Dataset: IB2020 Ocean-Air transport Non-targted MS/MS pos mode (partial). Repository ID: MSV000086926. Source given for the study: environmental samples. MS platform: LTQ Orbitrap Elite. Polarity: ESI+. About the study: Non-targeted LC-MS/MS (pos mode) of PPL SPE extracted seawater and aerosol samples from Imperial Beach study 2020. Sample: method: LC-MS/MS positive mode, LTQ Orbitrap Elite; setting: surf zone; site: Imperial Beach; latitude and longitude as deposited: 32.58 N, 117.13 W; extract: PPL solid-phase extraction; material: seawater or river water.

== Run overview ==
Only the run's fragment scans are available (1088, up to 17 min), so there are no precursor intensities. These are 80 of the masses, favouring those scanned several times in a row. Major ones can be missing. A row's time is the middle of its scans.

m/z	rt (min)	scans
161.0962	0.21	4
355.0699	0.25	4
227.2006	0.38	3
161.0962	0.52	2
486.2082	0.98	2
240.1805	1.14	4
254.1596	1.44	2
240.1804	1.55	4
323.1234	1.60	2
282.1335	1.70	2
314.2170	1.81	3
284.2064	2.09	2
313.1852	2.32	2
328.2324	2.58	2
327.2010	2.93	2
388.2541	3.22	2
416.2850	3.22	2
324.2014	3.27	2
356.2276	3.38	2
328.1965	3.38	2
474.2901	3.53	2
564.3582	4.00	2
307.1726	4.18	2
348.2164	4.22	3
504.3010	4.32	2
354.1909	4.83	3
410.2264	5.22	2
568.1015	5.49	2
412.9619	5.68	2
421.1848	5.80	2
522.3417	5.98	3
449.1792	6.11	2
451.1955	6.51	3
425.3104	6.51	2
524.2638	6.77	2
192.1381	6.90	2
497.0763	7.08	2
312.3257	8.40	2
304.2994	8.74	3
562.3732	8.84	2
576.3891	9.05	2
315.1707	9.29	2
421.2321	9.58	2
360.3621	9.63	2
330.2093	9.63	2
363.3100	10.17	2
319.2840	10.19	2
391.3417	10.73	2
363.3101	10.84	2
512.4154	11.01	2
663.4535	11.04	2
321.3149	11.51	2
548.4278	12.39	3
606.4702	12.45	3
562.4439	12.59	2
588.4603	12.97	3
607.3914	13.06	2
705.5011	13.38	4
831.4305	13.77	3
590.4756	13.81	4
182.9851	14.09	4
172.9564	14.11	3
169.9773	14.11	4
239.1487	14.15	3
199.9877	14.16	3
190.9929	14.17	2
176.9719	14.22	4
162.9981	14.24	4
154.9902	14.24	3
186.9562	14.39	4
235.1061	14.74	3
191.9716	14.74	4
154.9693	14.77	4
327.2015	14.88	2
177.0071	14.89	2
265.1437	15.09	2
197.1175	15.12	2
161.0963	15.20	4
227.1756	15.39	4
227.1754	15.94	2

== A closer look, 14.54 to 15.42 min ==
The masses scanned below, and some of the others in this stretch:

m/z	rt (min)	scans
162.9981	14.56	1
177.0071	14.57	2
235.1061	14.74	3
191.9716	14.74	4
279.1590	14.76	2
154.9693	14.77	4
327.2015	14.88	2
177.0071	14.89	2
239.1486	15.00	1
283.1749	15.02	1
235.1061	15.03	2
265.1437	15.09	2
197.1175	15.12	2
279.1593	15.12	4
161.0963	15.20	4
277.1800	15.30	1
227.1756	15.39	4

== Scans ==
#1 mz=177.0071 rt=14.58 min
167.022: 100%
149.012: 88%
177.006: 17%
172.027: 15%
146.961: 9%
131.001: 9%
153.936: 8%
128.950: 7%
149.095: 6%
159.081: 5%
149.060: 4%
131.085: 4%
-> Likely metal adduct ion. Estimated probability 0.89.

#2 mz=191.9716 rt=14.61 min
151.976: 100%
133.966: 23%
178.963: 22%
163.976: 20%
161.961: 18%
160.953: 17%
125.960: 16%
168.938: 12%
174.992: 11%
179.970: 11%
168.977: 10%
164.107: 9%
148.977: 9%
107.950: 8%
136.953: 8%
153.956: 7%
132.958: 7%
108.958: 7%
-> Likely inorganic or metal-containing ion. Estimated probability 0.80.

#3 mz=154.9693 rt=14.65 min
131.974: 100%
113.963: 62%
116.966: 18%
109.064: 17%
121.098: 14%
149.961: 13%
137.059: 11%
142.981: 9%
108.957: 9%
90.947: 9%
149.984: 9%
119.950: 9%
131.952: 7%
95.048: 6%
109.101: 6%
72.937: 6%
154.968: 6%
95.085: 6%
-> Likely inorganic or metal-containing ion. Estimated probability 0.80.

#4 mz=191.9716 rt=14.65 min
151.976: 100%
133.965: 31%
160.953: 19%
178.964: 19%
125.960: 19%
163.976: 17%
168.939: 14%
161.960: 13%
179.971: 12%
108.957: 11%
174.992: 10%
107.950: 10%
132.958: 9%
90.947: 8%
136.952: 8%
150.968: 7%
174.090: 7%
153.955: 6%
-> Likely inorganic or metal-containing ion. Estimated probability 0.80.

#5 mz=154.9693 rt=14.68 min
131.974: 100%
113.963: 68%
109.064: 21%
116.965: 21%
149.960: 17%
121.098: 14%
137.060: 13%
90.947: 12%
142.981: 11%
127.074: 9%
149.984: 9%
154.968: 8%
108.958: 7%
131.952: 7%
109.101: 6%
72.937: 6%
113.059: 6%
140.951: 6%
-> Likely inorganic or metal-containing ion. Estimated probability 0.80.

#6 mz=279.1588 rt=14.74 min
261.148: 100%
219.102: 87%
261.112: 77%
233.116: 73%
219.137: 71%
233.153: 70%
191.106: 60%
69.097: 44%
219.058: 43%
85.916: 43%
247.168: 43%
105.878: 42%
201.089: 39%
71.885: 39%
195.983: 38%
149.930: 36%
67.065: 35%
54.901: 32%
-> Mass differences fit H2O to 261.148, CH2O2 to 233.153, C2H6O to 233.116, C2H4O2 to 219.137. The ion is C16H23O4+.

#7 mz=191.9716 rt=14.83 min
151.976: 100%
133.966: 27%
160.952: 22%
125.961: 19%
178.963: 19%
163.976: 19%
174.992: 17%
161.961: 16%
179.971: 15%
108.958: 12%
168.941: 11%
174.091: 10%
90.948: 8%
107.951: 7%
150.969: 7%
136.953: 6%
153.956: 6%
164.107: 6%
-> Likely inorganic or metal-containing ion. Estimated probability 0.80.

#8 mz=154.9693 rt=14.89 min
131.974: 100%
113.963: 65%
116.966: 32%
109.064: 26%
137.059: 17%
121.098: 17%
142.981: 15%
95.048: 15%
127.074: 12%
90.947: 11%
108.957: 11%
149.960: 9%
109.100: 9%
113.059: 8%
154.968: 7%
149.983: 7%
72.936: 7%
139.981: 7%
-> Likely inorganic or metal-containing ion. Estimated probability 0.80.

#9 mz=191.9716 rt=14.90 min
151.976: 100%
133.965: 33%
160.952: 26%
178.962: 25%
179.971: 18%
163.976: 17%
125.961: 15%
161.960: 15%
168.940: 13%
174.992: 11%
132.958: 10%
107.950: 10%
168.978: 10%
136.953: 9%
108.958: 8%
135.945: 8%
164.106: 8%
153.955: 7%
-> Likely inorganic or metal-containing ion. Estimated probability 0.80.

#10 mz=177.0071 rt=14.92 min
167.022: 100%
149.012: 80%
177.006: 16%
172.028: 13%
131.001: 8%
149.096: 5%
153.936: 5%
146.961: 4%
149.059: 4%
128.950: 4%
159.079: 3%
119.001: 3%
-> Likely metal adduct ion. Estimated probability 0.89.

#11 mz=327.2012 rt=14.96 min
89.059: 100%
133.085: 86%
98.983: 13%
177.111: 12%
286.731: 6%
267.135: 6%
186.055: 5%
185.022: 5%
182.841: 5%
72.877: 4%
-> Tentatively heptaethylene glycol, OCCOCCOCCOCCOCCOCCOCCO (C14H30O8, [M+H]+). Estimated probability 0.58. Class: Organooxygen compounds.
Chance of each structure for C14H30O8 [M+H]+: heptaethylene glycol, OCCOCCOCCOCCOCCOCCOCCO 0.58; none of these 0.42

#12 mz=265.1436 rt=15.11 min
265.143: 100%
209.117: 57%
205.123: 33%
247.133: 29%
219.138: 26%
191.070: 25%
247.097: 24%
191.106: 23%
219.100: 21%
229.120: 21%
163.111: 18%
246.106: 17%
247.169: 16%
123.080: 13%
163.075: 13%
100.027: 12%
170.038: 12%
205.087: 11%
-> Mass differences fit H2O to 247.133, CH2O2 to 219.138, C2H6O to 219.100, C2H4O2 to 205.123. Likely formula C15H20O4 ([M+H]+, ion C15H21O4+). This scan alone may not settle the call. Estimated probability 0.78.

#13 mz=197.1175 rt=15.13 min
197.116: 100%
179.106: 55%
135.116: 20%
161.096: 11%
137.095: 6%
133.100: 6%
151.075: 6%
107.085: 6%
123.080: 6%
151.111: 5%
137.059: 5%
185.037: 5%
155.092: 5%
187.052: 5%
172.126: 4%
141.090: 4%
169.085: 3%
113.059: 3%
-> Mass differences fit H2O to 179.106, 2 H2O to 161.096, C2H4O2 to 137.095, CH2O2 + H2O to 133.100. Peaks explained: 179.106 C11H15O2+, 161.096 C11H13O+, 135.116 C10H15+. Tentatively Loliolide, CC1(C)CC(O)CC2(C)OC(=O)C=C12 (C11H16O3, [M+H]+). Estimated probability 0.59.
Chance of each structure for C11H16O3 [M+H]+: Loliolide, CC1(C)CC(O)CC2(C)OC(=O)C=C12 0.59; none of these 0.41

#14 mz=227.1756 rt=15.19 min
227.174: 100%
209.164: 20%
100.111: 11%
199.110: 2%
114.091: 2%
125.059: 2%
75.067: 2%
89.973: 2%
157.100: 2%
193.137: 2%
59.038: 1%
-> Mass differences fit H2O to 209.164. Fragment formulas: 209.164 C12H21N2O+, 100.111 C6H14N+. Likely formula C12H22N2O2 ([M+H]+, ion C12H23N2O2+). Estimated probability 0.88.
Chance of each structure for C12H22N2O2 [M+H]+: 1,8-diazacyclotetradeca-7,14-diene-7,14-diol, OC1=NCCCCCC(O)=NCCCCC1 0.42; 1,8-diazacyclotetradecane-2,7-dione, O=C1CCCCC(=O)NCCCCCCN1 0.11; 6-(3,4,5,6-tetrahydro-2H-azepin-7-ylamino)hexanoic acid, O=C(O)CCCCCNC1=NCCCCC1 0.06; none of these 0.41

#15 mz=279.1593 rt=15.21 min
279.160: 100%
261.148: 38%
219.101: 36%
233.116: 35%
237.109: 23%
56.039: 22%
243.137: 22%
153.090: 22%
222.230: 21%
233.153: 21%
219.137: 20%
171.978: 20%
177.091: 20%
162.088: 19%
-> Mass differences fit H2O to 261.148, 2 H2O to 243.137, CH2O2 to 233.153, C2H6O to 233.116. Fragments: 243.137 C16H19O2+, 233.116 C14H17O3+, 219.101 C13H15O3+. The ion is C16H23O4+. Estimated probability 0.96.
Chance of each structure for C16H22O4 [M+H]+: alpha-Cehc, Cc1c(C)c2c(c(C)c1O)CCC(C)(CCC(=O)O)O2 0.08; CCCC1=C(C)C(=O)C(C(C)(C)CC(=O)O)=C(C)C1=O 0.07; 3,6-dipentylfuro[3,2-b]furan-2,5-dione, CCCCCC1=C2OC(=O)C(CCCCC)=C2OC1=O 0.04; none of these 0.81

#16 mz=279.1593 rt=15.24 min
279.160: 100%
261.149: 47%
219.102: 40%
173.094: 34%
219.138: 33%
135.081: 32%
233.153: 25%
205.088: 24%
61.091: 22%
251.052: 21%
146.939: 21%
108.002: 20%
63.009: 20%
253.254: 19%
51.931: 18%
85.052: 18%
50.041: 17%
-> Mass differences fit H2O to 261.149, CH2O2 to 233.153, C2H4O2 to 219.138. The ion is C16H23O4+. This scan alone may not settle the call.

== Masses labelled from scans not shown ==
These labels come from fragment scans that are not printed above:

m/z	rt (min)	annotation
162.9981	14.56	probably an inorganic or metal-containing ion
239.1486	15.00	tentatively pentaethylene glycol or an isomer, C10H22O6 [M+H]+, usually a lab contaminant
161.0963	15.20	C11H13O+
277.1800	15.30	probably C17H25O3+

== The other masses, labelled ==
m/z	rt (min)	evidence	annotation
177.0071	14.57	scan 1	probably a metal adduct ion
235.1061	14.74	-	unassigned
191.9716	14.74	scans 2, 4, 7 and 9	probably an inorganic or metal-containing ion
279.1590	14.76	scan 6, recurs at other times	probably C16H23O4+ (perhaps background, or a peak's tail)
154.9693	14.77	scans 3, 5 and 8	probably an inorganic or metal-containing ion
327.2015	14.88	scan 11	tentatively heptaethylene glycol, C14H30O8 [M+H]+, usually a lab contaminant
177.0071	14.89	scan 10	probably a metal adduct ion
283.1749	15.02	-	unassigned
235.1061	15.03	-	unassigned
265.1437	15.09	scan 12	probably C15H20O4 [M+H]+
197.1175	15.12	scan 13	tentatively Loliolide, C11H16O3 [M+H]+
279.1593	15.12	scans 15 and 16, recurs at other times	C16H23O4+ (perhaps background, or a peak's tail)
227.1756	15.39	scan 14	probably C12H22N2O2 [M+H]+